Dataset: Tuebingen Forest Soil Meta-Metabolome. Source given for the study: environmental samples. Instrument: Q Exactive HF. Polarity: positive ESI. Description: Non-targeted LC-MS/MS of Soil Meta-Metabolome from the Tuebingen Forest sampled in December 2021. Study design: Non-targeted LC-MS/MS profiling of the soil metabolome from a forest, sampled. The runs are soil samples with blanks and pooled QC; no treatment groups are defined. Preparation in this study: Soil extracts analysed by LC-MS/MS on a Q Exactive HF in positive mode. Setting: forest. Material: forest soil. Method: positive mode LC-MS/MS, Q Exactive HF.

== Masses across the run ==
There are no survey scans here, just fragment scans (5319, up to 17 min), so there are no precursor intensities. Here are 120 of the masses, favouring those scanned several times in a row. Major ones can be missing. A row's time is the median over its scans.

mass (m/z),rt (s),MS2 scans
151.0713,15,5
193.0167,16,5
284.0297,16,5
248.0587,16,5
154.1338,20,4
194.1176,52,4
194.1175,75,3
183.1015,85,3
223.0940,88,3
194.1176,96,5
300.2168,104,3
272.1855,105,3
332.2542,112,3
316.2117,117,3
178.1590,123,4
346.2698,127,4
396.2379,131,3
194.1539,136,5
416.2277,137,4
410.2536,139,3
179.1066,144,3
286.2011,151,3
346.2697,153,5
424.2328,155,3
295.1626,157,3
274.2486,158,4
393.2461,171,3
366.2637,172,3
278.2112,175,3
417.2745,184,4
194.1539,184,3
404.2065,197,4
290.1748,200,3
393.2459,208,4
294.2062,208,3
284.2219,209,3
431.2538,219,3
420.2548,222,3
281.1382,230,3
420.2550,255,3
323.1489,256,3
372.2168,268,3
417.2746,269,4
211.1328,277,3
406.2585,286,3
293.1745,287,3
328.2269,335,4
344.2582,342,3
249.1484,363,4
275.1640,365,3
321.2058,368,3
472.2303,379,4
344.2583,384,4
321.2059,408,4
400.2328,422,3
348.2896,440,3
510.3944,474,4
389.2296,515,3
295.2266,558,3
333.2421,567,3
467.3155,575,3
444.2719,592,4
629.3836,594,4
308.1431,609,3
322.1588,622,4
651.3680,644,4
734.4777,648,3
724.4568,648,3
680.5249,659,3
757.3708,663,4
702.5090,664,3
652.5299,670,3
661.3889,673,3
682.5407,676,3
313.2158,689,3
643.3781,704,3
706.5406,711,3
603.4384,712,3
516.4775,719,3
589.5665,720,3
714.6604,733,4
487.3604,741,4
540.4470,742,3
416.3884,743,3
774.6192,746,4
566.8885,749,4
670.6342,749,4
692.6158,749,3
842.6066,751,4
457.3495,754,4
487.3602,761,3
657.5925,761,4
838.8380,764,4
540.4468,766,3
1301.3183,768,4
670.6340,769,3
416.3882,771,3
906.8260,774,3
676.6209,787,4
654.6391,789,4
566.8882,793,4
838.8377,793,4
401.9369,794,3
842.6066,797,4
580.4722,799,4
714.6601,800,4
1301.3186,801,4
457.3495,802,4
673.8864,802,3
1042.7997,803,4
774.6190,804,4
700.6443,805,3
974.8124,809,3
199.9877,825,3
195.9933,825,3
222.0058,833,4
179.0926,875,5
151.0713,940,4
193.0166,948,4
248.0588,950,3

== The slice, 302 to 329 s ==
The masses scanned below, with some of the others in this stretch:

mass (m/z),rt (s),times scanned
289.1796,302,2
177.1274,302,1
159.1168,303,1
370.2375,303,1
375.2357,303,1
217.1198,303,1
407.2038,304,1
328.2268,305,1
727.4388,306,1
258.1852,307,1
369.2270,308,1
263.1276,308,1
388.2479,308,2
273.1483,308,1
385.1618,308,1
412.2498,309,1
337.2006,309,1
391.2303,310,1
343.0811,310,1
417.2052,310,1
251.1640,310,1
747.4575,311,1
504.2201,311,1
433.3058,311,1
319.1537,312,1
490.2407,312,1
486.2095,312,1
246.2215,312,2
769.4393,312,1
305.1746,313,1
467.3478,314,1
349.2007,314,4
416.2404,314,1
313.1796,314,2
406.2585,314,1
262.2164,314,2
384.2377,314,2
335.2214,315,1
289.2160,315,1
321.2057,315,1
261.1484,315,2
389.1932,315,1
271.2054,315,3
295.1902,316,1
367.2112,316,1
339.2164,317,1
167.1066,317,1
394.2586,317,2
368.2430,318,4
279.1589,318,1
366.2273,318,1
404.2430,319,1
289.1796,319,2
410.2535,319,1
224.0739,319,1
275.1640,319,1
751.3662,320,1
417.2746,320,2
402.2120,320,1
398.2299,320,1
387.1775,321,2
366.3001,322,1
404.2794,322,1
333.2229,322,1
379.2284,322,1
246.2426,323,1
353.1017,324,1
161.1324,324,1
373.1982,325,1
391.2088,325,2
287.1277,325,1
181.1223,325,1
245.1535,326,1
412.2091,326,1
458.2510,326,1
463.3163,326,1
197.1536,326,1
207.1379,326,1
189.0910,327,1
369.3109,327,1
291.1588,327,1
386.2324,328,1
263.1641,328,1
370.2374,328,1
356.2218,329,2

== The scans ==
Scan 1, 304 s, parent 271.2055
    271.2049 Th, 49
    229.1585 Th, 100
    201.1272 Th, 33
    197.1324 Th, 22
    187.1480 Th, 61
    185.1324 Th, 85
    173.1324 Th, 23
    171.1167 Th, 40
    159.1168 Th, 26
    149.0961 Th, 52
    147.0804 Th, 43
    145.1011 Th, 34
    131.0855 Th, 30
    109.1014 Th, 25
The ion is C19H27O+.
Assigned peaks:
- m/z 109.1014 C8H13+
- m/z 147.0804 C10H11O+
- m/z 171.1167 C13H15+
- m/z 185.1324 C14H17+ loss of C5H10O
- m/z 187.1480 C14H19+ loss of C5H8O
- m/z 197.1324 C15H17+ loss of C4H10O
- m/z 201.1272 C14H17O+ loss of C5H10
- m/z 229.1585 C16H21O+ loss of C3H6
- m/z 271.2049 C19H27O+ (precursor)

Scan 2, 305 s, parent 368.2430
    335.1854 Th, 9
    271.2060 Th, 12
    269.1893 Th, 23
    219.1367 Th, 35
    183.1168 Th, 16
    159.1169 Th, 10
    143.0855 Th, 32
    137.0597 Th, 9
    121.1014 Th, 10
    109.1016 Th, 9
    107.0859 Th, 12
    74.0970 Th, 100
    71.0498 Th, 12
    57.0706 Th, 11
Ion formula probably C20H34NO5+.
Assigned peaks:
- m/z 57.0706 C4H9+
- m/z 71.0498 C4H7O+
- m/z 107.0859 C8H11+
- m/z 109.1016 C8H13+
- m/z 137.0597 C8H9O2+
- m/z 143.0855 C11H11+
- m/z 183.1168 C14H15+
- m/z 271.2060 C19H27O+

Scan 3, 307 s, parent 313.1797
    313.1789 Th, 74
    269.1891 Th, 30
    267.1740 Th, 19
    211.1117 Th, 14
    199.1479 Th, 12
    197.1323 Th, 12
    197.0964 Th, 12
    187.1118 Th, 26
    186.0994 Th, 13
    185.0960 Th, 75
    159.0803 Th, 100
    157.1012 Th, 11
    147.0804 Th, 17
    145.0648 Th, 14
C20H25O3+; most likely C20H24O3 as [M+H]+. No structure assigned. Likely class: Prenol lipids.
Structure candidates, most likely first:
- 0.09 C=C(C)c1ccc2c(c1)C(=O)CC1C(C)(C(=O)O)CCCC21C as [M+H]+ (in silico)
- 0.08 15-Hydroxy-7-oxodehydroabietic acid, CC(C)(O)c1ccc2c(c1)C(=O)CC1C(C)(C(=O)O)CCCC21C as [M+H-H2O]+
- 0.83 something else
Assigned peaks:
- m/z 145.0648 C10H9O+
- m/z 147.0804 C10H11O+
- m/z 157.1012 C12H13+
- m/z 159.0803 C11H11O+
- m/z 185.0960 C13H13O+
- m/z 187.1118 C13H15O+
- m/z 197.0964 C14H13O+
- m/z 197.1323 C15H17+
- m/z 199.1479 C15H19+
- m/z 211.1117 C15H15O+
- m/z 267.1740 C19H23O+ loss of CH2O2
- m/z 313.1789 C20H25O3+ (precursor)

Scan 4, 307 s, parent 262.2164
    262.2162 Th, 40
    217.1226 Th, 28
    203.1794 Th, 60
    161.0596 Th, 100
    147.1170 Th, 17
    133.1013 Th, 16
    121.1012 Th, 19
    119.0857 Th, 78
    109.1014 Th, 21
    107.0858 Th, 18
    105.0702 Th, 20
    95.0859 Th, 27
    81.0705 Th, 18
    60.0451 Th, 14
The ion is C17H28NO+. This scan alone may not settle the call.
Assigned peaks:
- m/z 60.0451 C2H6NO+
- m/z 81.0705 C6H9+
- m/z 95.0859 C7H11+
- m/z 105.0702 C8H9+
- m/z 107.0858 C8H11+
- m/z 109.1014 C8H13+
- m/z 119.0857 C9H11+
- m/z 203.1794 C15H23+ loss of C2H5NO
- m/z 262.2162 C17H28NO+ (precursor)

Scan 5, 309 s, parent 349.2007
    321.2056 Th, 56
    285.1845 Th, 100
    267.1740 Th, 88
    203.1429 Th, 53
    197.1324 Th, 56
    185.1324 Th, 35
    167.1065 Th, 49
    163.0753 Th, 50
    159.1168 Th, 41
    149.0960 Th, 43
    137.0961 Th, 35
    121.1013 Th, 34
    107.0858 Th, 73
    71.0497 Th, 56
C20H29O5+; most likely C20H28O5 as [M+H]+. No structure assigned.
Assigned peaks:
- m/z 71.0497 C4H7O+
- m/z 107.0858 C8H11+
- m/z 137.0961 C9H13O+
- m/z 163.0753 C10H11O2+
- m/z 167.1065 C10H15O2+
- m/z 185.1324 C14H17+
- m/z 197.1324 C15H17+
- m/z 203.1429 C14H19O+
- m/z 267.1740 C19H23O+
- m/z 285.1845 C19H25O2+ loss of CH2O2 + H2O
- m/z 321.2056 C19H29O4+ loss of CO

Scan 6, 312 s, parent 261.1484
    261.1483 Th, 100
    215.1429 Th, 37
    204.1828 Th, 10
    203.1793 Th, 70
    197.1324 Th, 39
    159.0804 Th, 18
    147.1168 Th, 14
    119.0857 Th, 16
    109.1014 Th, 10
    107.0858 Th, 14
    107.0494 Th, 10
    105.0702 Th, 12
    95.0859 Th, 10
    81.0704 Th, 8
C16H21O3+; most likely C16H20O3 as [M+H]+. No structure assigned.
Assigned peaks:
- m/z 81.0704 C6H9+
- m/z 95.0859 C7H11+
- m/z 105.0702 C8H9+
- m/z 107.0494 C7H7O+
- m/z 107.0858 C8H11+
- m/z 109.1014 C8H13+
- m/z 119.0857 C9H11+
- m/z 159.0804 C11H11O+
- m/z 197.1324 C15H17+ loss of CH2O2 + H2O
- m/z 215.1429 C15H19O+ loss of CH2O2
- m/z 261.1483 C16H21O3+ (precursor)

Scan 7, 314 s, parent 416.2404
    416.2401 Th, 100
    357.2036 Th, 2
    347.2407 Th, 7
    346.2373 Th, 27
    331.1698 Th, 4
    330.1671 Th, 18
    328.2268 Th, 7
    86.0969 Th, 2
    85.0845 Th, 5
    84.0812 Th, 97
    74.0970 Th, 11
Ion formula probably C22H35NNaO5+. This scan alone may not settle the call.
Assigned peaks:
- m/z 74.0970 C4H12N+
- m/z 84.0812 C5H10N+
- m/z 328.2268 C21H30NO2+
- m/z 330.1671 C17H25NNaO4+ loss of C5H10O
- m/z 346.2373 C21H32NO3+ loss of CH3NaO2
- m/z 416.2401 C22H35NNaO5+ (precursor)

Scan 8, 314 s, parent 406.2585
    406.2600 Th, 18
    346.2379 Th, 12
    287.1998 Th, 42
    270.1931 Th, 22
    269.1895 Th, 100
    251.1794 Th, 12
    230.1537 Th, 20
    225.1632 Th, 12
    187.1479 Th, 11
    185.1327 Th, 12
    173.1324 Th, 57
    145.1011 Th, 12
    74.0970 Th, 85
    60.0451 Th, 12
The ion is C23H36NO5+.
Assigned peaks:
- m/z 60.0451 C2H6NO+
- m/z 74.0970 C4H12N+
- m/z 185.1327 C14H17+
- m/z 187.1479 C14H19+
- m/z 225.1632 C17H21+
- m/z 230.1537 C15H20NO+
- m/z 269.1895 C19H25O+
- m/z 346.2379 C21H32NO3+ loss of C2H4O2
- m/z 406.2600 C23H36NO5+ (precursor)

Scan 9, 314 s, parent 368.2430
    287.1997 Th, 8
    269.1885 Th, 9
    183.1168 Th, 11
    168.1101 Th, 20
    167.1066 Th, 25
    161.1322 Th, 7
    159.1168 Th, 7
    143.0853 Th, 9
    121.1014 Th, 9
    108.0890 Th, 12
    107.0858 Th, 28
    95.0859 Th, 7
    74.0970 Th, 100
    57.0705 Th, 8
The ion is C20H34NO5+.
Assigned peaks:
- m/z 57.0705 C4H9+
- m/z 95.0859 C7H11+
- m/z 107.0858 C8H11+
- m/z 143.0853 C11H11+
- m/z 161.1322 C12H17+
- m/z 167.1066 C10H15O2+
- m/z 183.1168 C14H15+

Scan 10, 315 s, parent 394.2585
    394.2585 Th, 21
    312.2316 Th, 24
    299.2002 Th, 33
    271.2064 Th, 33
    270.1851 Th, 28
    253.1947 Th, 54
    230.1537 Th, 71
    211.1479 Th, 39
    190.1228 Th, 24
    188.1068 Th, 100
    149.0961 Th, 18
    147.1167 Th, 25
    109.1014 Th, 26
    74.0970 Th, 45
Ion formula probably C22H36NO5+.
Assigned peaks:
- m/z 109.1014 C8H13+
- m/z 188.1068 C12H14NO+
- m/z 190.1228 C12H16NO+
- m/z 211.1479 C16H19+
- m/z 230.1537 C15H20NO+
- m/z 253.1947 C19H25+
- m/z 271.2064 C19H27O+
- m/z 299.2002 C20H27O2+
- m/z 394.2585 C22H36NO5+ (precursor)

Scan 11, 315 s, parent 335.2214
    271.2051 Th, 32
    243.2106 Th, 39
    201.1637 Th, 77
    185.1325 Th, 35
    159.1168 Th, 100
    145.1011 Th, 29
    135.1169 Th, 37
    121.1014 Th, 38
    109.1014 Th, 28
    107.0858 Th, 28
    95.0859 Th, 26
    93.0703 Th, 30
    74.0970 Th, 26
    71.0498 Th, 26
C20H31O4+; most likely C20H30O4 as [M+H]+. No structure assigned.
Structure candidates for C20H30O4 [M+H]+, most likely first:
- 0.15 Agathic acid, C=C1CCC2C(C)(C(=O)O)CCCC2(C)C1CCC(C)=CC(=O)O
- 0.08 CC(C)C12CCC3(CCC4C(C)(C(=O)O)CCCC4(C)C3=O)C1O2
- 0.06 C=CC1(C)CC(O)C2(CCC3C(C)(C(=O)O)CCCC3(C)C2=O)C1
- 0.04 CC(C)C1=CC23CCC4C(C)(C(=O)O)CCCC4(C)C2CC1OO3
- 0.03 CC(C)C1(O)C=C2C(=O)CC3C(C)(C(=O)O)CCCC3(C)C2CC1
- 0.64 something else
Assigned peaks:
- m/z 71.0498 C4H7O+
- m/z 93.0703 C7H9+
- m/z 95.0859 C7H11+
- m/z 107.0858 C8H11+
- m/z 109.1014 C8H13+
- m/z 185.1325 C14H17+
- m/z 201.1637 C15H21+
- m/z 243.2106 C18H27+ loss of C2H4O4
- m/z 271.2051 C19H27O+ loss of CH2O2 + H2O

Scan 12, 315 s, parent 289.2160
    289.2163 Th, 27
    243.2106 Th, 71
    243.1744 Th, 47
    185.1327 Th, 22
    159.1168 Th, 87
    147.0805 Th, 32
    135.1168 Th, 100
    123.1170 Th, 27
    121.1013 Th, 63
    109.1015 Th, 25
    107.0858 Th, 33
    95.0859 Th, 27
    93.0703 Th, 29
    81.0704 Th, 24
The ion is C19H29O2+.
Assigned peaks:
- m/z 81.0704 C6H9+
- m/z 93.0703 C7H9+
- m/z 95.0859 C7H11+
- m/z 107.0858 C8H11+
- m/z 109.1015 C8H13+
- m/z 147.0805 C10H11O+
- m/z 185.1327 C14H17+
- m/z 243.1744 C17H23O+ loss of C2H6O
- m/z 243.2106 C18H27+ loss of CH2O2
- m/z 289.2163 C19H29O2+ (precursor)

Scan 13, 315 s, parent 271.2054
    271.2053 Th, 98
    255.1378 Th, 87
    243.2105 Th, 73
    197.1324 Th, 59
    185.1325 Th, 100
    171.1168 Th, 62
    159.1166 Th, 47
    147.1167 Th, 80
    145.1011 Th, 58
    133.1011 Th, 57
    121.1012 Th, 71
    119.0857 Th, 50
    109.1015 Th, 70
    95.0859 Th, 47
The ion is C19H27O+.
Assigned peaks:
- m/z 95.0859 C7H11+
- m/z 109.1015 C8H13+
- m/z 119.0857 C9H11+
- m/z 171.1168 C13H15+
- m/z 185.1325 C14H17+ loss of C5H10O
- m/z 197.1324 C15H17+ loss of C4H10O
- m/z 243.2105 C18H27+ loss of CO
- m/z 271.2053 C19H27O+ (precursor)

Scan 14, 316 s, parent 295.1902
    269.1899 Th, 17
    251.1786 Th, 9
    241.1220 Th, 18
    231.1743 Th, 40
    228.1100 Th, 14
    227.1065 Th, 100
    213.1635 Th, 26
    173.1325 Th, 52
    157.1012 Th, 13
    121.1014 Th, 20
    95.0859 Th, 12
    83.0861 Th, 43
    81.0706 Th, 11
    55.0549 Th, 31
C17H27O4+; most likely C17H26O4 as [M+H]+. No structure assigned. This scan alone may not settle the call.
Assigned peaks:
- m/z 55.0549 C4H7+
- m/z 81.0706 C6H9+
- m/z 83.0861 C6H11+
- m/z 95.0859 C7H11+
- m/z 157.1012 C12H13+
- m/z 213.1635 C16H21+
- m/z 231.1743 C16H23O+ loss of CH2O2 + H2O

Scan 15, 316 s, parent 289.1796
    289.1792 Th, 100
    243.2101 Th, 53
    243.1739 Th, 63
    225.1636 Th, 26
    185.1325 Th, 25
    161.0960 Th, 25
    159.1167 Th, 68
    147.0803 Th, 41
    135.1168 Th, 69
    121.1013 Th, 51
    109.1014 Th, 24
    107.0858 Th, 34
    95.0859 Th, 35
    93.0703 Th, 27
C18H25O3+; most likely C18H24O3 as [M+H]+. No structure assigned.
Assigned peaks:
- m/z 93.0703 C7H9+
- m/z 95.0859 C7H11+
- m/z 107.0858 C8H11+
- m/z 109.1014 C8H13+
- m/z 147.0803 C10H11O+
- m/z 161.0960 C11H13O+
- m/z 185.1325 C14H17+
- m/z 225.1636 C17H21+ loss of CH2O2 + H2O
- m/z 243.1739 C17H23O+ loss of CH2O2
- m/z 289.1792 C18H25O3+ (precursor)

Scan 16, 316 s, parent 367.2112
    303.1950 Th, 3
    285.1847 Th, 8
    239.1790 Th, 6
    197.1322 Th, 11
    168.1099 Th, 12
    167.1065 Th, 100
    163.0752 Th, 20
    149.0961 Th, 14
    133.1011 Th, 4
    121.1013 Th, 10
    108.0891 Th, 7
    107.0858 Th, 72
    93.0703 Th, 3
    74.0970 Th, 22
C20H31O6+; most likely C20H30O6 as [M+H]+. No structure assigned.
Assigned peaks:
- m/z 107.0858 C8H11+
- m/z 163.0752 C10H11O2+
- m/z 167.1065 C10H15O2+
- m/z 197.1322 C15H17+
- m/z 239.1790 C18H23+
- m/z 285.1847 C19H25O2+

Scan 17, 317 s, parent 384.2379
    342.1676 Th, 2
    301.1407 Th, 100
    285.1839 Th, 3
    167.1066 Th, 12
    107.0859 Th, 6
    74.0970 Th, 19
Appears at about the same time as scan 16, and the two masses fit one molecule, C20H30O6, as [M+H]+ there and [M+NH4]+ here. So this ion is probably C20H34NO6+.

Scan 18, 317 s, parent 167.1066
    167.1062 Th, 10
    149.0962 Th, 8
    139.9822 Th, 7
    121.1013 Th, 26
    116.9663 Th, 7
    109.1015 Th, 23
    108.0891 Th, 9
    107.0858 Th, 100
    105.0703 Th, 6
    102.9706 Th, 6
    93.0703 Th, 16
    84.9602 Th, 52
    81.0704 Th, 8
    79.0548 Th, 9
C10H15O2+; most likely C10H14O2 as [M+H]+. No structure assigned.
Assigned peaks:
- m/z 79.0548 C6H7+ loss of C4H8O2
- m/z 81.0704 C6H9+ loss of C4H6O2
- m/z 93.0703 C7H9+ loss of C3H6O2
- m/z 105.0703 C8H9+ loss of C2H6O2
- m/z 107.0858 C8H11+ loss of C2H4O2
- m/z 109.1015 C8H13+ loss of C2H2O2
- m/z 167.1062 C10H15O2+ (precursor)

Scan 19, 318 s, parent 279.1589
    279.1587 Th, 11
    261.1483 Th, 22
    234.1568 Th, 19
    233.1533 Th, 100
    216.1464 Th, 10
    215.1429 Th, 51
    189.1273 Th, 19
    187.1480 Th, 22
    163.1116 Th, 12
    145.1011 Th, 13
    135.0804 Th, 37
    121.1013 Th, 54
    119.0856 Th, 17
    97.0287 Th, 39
The ion is C16H23O4+.
Assigned peaks:
- m/z 97.0287 C5H5O2+
- m/z 119.0856 C9H11+
- m/z 135.0804 C9H11O+
- m/z 163.1116 C11H15O+
- m/z 187.1480 C14H19+ loss of C2H4O4
- m/z 189.1273 C13H17O+ loss of C3H6O3
- m/z 215.1429 C15H19O+ loss of CH2O2 + H2O
- m/z 233.1533 C15H21O2+ loss of CH2O2
- m/z 261.1483 C16H21O3+ loss of H2O
- m/z 279.1587 C16H23O4+ (precursor)

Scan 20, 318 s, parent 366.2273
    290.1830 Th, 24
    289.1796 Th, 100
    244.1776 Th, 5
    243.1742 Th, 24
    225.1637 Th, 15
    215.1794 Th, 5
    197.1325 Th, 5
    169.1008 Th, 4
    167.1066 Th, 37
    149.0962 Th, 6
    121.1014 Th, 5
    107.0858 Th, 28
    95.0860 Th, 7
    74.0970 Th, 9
C20H32NO5+; most likely C20H28O5 as [M+NH4]+. No structure assigned.
Assigned peaks:
- m/z 95.0860 C7H11+
- m/z 107.0858 C8H11+
- m/z 167.1066 C10H15O2+
- m/z 169.1008 C13H13+
- m/z 197.1325 C15H17+
- m/z 215.1794 C16H23+
- m/z 225.1637 C17H21+
- m/z 243.1742 C17H23O+
- m/z 289.1796 C18H25O3+ loss of C2H7NO2

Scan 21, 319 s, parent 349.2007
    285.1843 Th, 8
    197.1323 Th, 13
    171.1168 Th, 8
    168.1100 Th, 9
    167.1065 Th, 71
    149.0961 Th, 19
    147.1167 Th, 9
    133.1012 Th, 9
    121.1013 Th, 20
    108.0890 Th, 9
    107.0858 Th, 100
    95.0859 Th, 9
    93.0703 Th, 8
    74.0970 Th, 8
The ion is C20H29O5+.
Assigned peaks:
- m/z 93.0703 C7H9+
- m/z 95.0859 C7H11+
- m/z 107.0858 C8H11+
- m/z 167.1065 C10H15O2+
- m/z 171.1168 C13H15+
- m/z 197.1323 C15H17+

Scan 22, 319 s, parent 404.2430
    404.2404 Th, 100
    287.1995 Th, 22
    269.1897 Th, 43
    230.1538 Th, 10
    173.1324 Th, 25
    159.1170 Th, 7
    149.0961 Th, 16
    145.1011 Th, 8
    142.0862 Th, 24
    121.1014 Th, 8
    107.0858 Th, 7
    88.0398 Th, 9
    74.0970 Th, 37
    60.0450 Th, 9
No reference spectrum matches. Formula candidates: C23H34NO5+ 0.70. Assuming C23H34NO5+: peaks explained: 269.1897 C19H25O+, 230.1538 C15H20NO+, 142.0862 C7H12NO2+, 107.0858 C8H11+, 88.0398 C3H6NO2+, 74.0970 C4H12N+, 60.0450 C2H6NO+.

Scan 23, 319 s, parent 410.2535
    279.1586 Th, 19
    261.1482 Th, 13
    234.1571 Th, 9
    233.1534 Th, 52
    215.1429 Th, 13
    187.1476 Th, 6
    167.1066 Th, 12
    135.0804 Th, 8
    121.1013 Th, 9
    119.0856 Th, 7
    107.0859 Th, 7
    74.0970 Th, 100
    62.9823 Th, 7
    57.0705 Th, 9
The ion is C22H36NO6+.
Assigned peaks:
- m/z 57.0705 C4H9+
- m/z 107.0859 C8H11+
- m/z 119.0856 C9H11+
- m/z 135.0804 C9H11O+
- m/z 167.1066 C10H15O2+
- m/z 187.1476 C14H19+
- m/z 215.1429 C15H19O+
- m/z 233.1534 C15H21O2+
- m/z 261.1482 C16H21O3+
- m/z 279.1586 C16H23O4+

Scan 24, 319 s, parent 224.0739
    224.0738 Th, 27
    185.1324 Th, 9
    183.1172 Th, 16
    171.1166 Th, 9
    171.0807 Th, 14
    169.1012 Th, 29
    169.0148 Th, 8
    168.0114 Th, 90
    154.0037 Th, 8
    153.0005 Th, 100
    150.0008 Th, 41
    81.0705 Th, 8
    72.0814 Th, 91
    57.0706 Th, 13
Ion formula probably C11H14NO2S+.
Structure candidates for C11H13NO2S [M+H]+, most likely first:
- 0.26 2-butyl-1-oxo-1,2-benzothiazol-3-one, CCCCN1C(=O)c2ccccc2S1=O
- 0.07 2-(2-methylpropyl)-1-oxo-1,2-benzothiazol-3-one, CC(C)CN1C(=O)c2ccccc2S1=O
- 0.67 something else
Assigned peaks:
- m/z 57.0706 C4H9+
- m/z 72.0814 C4H10N+
- m/z 81.0705 C6H9+
- m/z 150.0008 C7H4NOS+ loss of C4H10O
- m/z 153.0005 C7H5O2S+ loss of C4H9N
- m/z 168.0114 C7H6NO2S+ loss of C4H8
- m/z 224.0738 C11H14NO2S+ (precursor)

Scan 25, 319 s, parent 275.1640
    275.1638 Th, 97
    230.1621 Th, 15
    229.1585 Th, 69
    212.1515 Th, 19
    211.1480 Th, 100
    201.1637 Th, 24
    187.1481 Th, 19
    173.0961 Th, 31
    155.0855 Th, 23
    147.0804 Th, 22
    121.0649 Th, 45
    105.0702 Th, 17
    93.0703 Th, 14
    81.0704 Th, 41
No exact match. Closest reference: 7-hydroxy-1,4a-dimethyl-9-oxo-7-propan-2-yl-2,3,4,4b,5,6,10,10a-octahydrophenanthrene-1-carboxylic acid, CC(C)C1(O)C=C2C(=O)CC3C(C)(C(=O)O)CCCC3(C)C2CC1 ([M+H-H2O]+ 317.2111), shifted by -42.0470 (-C3H6). That gives C17H23O3+. The scaffold is a hypothesis.
Assigned peaks:
- m/z 81.0704 C6H9+
- m/z 93.0703 C7H9+
- m/z 105.0702 C8H9+
- m/z 121.0649 C8H9O+
- m/z 147.0804 C10H11O+
- m/z 155.0855 C12H11+
- m/z 173.0961 C12H13O+
- m/z 187.1481 C14H19+ loss of C3H4O3
- m/z 201.1637 C15H21+ loss of C2H2O3
- m/z 211.1480 C16H19+ loss of CH2O2 + H2O
- m/z 229.1585 C16H21O+ loss of CH2O2
- m/z 275.1638 C17H23O3+ (precursor)

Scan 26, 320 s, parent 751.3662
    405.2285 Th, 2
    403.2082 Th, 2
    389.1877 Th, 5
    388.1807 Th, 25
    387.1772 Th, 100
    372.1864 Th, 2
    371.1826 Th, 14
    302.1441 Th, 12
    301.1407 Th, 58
Ion formula probably C40H56NaO12+.

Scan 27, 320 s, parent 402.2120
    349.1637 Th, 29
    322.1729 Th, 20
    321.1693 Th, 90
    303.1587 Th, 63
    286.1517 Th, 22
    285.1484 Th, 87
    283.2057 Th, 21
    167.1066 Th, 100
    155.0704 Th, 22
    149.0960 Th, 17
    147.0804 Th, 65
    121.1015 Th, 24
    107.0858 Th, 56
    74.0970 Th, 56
The ion is C19H32NO8+.
Assigned peaks:
- m/z 107.0858 C8H11+
- m/z 147.0804 C10H11O+
- m/z 155.0704 C8H11O3+
- m/z 167.1066 C10H15O2+
- m/z 285.1484 C18H21O3+
- m/z 303.1587 C18H23O4+
- m/z 321.1693 C18H25O5+

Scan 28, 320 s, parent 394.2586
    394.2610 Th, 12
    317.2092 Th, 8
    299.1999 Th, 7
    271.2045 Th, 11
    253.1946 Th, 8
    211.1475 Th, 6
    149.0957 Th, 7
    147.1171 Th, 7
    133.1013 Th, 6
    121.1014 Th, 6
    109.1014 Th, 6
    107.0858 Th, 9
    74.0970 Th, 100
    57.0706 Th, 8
The ion is C22H36NO5+.
Assigned peaks:
- m/z 57.0706 C4H9+
- m/z 74.0970 C4H12N+
- m/z 107.0858 C8H11+
- m/z 109.1014 C8H13+
- m/z 211.1475 C16H19+
- m/z 253.1946 C19H25+
- m/z 394.2610 C22H36NO5+ (precursor)

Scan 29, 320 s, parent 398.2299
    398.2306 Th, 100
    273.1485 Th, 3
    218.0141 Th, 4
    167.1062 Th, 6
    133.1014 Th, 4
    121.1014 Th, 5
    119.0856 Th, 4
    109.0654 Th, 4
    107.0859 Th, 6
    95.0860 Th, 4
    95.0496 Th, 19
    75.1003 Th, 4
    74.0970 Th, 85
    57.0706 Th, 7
C22H33NNaO4+; most likely C22H33NO4 as [M+Na]+. No structure assigned.
Structure candidates for C22H33NO4 [M+Na]+, most likely first:
- 0.05 CC1(C(=O)O)CCCC2(C)C1CCC1(C)C3=C(CCC12)CN(CCO)C3=O (in silico)
- 0.05 C=C1C2CCC3(C(O)CC4C5(C)CCCC4(C4OCCN4C5O)C3C2)C1O
- 0.90 something else
Assigned peaks:
- m/z 57.0706 C4H9+
- m/z 74.0970 C4H12N+
- m/z 95.0496 C6H7O+
- m/z 95.0860 C7H11+
- m/z 107.0859 C8H11+
- m/z 109.0654 C7H9O+
- m/z 119.0856 C9H11+
- m/z 167.1062 C10H15O2+
- m/z 273.1485 C17H21O3+
- m/z 398.2306 C22H33NNaO4+ (precursor)

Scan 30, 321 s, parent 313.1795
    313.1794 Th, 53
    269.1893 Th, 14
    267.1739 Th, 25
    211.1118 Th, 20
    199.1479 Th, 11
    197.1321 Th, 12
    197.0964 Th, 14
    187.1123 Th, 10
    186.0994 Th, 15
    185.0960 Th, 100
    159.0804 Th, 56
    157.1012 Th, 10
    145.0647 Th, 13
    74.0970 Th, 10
C20H25O3+; most likely C20H24O3 as [M+H]+. No structure assigned.
Structure candidates, most likely first:
- 0.09 C=C(C)c1ccc2c(c1)C(=O)CC1C(C)(C(=O)O)CCCC21C as [M+H]+ (in silico)
- 0.08 15-Hydroxy-7-oxodehydroabietic acid, CC(C)(O)c1ccc2c(c1)C(=O)CC1C(C)(C(=O)O)CCCC21C as [M+H-H2O]+
- 0.83 something else
Assigned peaks:
- m/z 145.0647 C10H9O+
- m/z 157.1012 C12H13+
- m/z 159.0804 C11H11O+
- m/z 185.0960 C13H13O+
- m/z 187.1123 C13H15O+
- m/z 197.0964 C14H13O+
- m/z 197.1321 C15H17+
- m/z 199.1479 C15H19+
- m/z 211.1118 C15H15O+
- m/z 267.1739 C19H23O+ loss of CH2O2
- m/z 313.1794 C20H25O3+ (precursor)

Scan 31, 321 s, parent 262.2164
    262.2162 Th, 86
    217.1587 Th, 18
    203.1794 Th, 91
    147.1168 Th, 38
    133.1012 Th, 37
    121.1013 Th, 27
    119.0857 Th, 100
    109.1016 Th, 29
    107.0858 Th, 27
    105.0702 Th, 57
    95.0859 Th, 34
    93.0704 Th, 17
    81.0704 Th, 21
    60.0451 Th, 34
The ion is C17H28NO+.
Assigned peaks:
- m/z 60.0451 C2H6NO+
- m/z 81.0704 C6H9+
- m/z 93.0704 C7H9+
- m/z 95.0859 C7H11+
- m/z 105.0702 C8H9+
- m/z 107.0858 C8H11+
- m/z 109.1016 C8H13+
- m/z 119.0857 C9H11+
- m/z 203.1794 C15H23+ loss of C2H5NO
- m/z 217.1587 C15H21O+ loss of C2H7N
- m/z 262.2162 C17H28NO+ (precursor)

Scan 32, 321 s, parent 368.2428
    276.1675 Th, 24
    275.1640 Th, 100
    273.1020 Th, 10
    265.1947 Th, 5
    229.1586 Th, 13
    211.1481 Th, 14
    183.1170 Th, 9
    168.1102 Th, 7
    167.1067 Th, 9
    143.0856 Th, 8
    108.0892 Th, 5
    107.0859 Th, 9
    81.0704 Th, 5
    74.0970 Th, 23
The ion is C20H34NO5+.
Assigned peaks:
- m/z 81.0704 C6H9+
- m/z 107.0859 C8H11+
- m/z 143.0856 C11H11+
- m/z 167.1067 C10H15O2+
- m/z 183.1170 C14H15+
- m/z 275.1640 C17H23O3+

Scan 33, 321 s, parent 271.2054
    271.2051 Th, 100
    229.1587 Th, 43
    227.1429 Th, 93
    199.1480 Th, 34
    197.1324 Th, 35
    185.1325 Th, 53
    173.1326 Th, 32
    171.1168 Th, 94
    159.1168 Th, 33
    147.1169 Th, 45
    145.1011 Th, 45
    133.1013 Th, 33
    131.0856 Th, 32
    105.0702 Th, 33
The ion is C19H27O+.
Assigned peaks:
- m/z 105.0702 C8H9+
- m/z 171.1168 C13H15+
- m/z 185.1325 C14H17+ loss of C5H10O
- m/z 197.1324 C15H17+ loss of C4H10O
- m/z 199.1480 C15H19+ loss of C4H8O
- m/z 227.1429 C16H19O+ loss of C3H8
- m/z 229.1587 C16H21O+ loss of C3H6
- m/z 271.2051 C19H27O+ (precursor)

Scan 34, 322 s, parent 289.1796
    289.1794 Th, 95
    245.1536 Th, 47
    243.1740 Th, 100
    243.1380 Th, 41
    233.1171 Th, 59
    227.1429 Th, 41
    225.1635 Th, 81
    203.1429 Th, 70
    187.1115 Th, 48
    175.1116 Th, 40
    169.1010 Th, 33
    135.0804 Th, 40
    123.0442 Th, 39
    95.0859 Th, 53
C18H25O3+; most likely C18H24O3 as [M+H]+. No structure assigned.
Assigned peaks:
- m/z 95.0859 C7H11+
- m/z 123.0442 C7H7O2+
- m/z 135.0804 C9H11O+
- m/z 169.1010 C13H13+
- m/z 175.1116 C12H15O+
- m/z 187.1115 C13H15O+
- m/z 203.1429 C14H19O+ loss of C4H6O2
- m/z 225.1635 C17H21+ loss of CH2O2 + H2O
- m/z 227.1429 C16H19O+ loss of C2H6O2
- m/z 233.1171 C14H17O3+ loss of C4H8
- m/z 243.1380 C16H19O2+ loss of C2H6O
- m/z 243.1740 C17H23O+ loss of CH2O2
- m/z 245.1536 C16H21O2+ loss of C2H4O
- m/z 289.1794 C18H25O3+ (precursor)

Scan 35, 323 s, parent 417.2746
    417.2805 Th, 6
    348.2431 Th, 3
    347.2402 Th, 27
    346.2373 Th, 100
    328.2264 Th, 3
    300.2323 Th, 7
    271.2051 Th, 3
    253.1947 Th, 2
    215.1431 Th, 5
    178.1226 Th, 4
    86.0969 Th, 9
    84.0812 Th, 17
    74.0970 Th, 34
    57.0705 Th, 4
Ion formula probably C24H37N2O4+. This ion alone may not settle the call.
Assigned peaks:
- m/z 57.0705 C4H9+
- m/z 74.0970 C4H12N+
- m/z 84.0812 C5H10N+
- m/z 86.0969 C5H12N+
- m/z 215.1431 C15H19O+
- m/z 300.2323 C20H30NO+
- m/z 346.2373 C21H32NO3+ loss of C3H5NO

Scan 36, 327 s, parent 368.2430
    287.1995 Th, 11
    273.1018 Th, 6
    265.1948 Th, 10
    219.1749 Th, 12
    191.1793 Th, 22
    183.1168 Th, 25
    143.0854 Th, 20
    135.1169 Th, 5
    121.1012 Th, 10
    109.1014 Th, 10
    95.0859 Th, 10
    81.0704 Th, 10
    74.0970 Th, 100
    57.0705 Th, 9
The ion is C20H34NO5+.
Assigned peaks:
- m/z 57.0705 C4H9+
- m/z 81.0704 C6H9+
- m/z 95.0859 C7H11+
- m/z 109.1014 C8H13+
- m/z 143.0854 C11H11+
- m/z 183.1168 C14H15+
- m/z 191.1793 C14H23+
- m/z 219.1749 C15H23O+

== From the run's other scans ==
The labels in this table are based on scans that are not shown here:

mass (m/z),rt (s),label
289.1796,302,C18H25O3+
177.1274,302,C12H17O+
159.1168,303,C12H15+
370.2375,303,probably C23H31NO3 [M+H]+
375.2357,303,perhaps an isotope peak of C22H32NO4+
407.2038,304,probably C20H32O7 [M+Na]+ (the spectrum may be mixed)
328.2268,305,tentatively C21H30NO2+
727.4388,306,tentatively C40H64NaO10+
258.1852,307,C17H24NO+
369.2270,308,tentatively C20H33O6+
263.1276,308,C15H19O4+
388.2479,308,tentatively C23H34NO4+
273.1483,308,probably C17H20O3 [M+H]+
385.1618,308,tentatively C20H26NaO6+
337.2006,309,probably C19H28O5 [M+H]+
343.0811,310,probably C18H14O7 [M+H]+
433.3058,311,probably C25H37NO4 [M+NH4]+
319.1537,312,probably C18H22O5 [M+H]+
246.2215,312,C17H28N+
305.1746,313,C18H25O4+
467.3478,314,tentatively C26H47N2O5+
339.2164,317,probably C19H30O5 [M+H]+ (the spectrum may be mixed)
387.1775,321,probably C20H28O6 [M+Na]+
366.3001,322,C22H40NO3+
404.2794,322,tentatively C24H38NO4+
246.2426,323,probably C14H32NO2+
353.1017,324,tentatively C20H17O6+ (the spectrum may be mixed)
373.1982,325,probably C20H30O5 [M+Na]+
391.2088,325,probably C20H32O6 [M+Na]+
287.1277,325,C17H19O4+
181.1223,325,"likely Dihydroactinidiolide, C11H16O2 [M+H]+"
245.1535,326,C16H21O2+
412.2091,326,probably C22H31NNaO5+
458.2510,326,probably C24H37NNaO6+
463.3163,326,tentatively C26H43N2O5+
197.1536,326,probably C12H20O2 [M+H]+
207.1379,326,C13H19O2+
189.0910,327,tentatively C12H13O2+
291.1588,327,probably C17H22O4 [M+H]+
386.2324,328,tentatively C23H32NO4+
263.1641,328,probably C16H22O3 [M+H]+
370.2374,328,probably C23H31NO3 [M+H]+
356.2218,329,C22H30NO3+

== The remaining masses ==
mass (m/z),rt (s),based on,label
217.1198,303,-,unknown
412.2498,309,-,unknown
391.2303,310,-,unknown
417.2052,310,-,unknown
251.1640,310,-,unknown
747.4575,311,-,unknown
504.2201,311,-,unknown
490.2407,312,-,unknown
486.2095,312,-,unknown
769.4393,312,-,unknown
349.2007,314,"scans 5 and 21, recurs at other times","probably C20H28O5 [M+H]+ (perhaps background, or a peak's tail)"
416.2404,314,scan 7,tentatively C22H35NNaO5+
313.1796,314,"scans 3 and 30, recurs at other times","probably C20H24O3 [M+H]+ (perhaps background, or a peak's tail)"
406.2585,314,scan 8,C23H36NO5+
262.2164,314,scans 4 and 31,probably C17H28NO+
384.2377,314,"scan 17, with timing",probably [M+NH4]+ of the molecule that gives 367.2112 (C20H30O6)
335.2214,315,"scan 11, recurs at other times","probably C20H30O4 [M+H]+ (perhaps background, or a peak's tail)"
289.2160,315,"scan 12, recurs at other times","C19H29O2+ (perhaps background, or a peak's tail)"
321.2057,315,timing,probably [M+H-H2O]+ of the molecule that gives 339.2164 (C19H30O5)
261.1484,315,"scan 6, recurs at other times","probably C16H20O3 [M+H]+ (perhaps background, or a peak's tail)"
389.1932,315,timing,probably [M+Na]+ of the molecule that gives 367.2112 (C20H30O6)
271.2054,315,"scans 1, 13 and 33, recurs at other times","C19H27O+ (perhaps background, or a peak's tail)"
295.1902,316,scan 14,probably C17H26O4 [M+H]+
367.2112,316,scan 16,probably C20H30O6 [M+H]+
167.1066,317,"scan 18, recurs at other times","probably C10H14O2 [M+H]+ (perhaps background, or a peak's tail)"
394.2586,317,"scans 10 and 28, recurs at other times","tentatively C22H36NO5+ (perhaps background, or a peak's tail)"
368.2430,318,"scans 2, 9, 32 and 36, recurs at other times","tentatively C20H34NO5+ (perhaps background, or a peak's tail)"
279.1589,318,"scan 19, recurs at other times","C16H23O4+ (perhaps background, or a peak's tail)"
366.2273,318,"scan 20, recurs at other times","probably C20H28O5 [M+NH4]+ (perhaps background, or a peak's tail)"
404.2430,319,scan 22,unknown
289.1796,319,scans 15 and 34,probably C18H24O3 [M+H]+
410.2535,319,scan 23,C22H36NO6+
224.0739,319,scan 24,tentatively C11H14NO2S+
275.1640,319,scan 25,C17H23O3+
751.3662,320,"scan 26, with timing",probably [2M+Na]+ of the molecule that gives 387.1775 (C20H28O6)
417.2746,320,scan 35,tentatively C24H37N2O4+
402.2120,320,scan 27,C19H32NO8+
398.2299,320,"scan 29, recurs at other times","probably C22H33NO4 [M+Na]+ (perhaps background, or a peak's tail)"
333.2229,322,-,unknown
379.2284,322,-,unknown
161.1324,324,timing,probably [M+H-2H2O]+ of the molecule that gives 197.1536 (C12H20O2)
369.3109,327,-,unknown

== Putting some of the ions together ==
- At 316 s, 3 masses probably come from one molecule, C20H30O6: 367.2112 [M+H]+, 389.1932 [M+Na]+ and 384.2377 [M+NH4]+.
- At 317 s, 2 masses probably come from one molecule, C19H30O5: 339.2164 [M+H]+ and 321.2057 [M+H-H2O]+.
- At 321 s, 2 masses probably come from one molecule, C20H28O6: 387.1775 [M+Na]+ and 751.3662 [2M+Na]+.
- At 326 s, 2 masses probably come from one molecule, C12H20O2: 197.1536 [M+H]+ and 161.1324 [M+H-2H2O]+.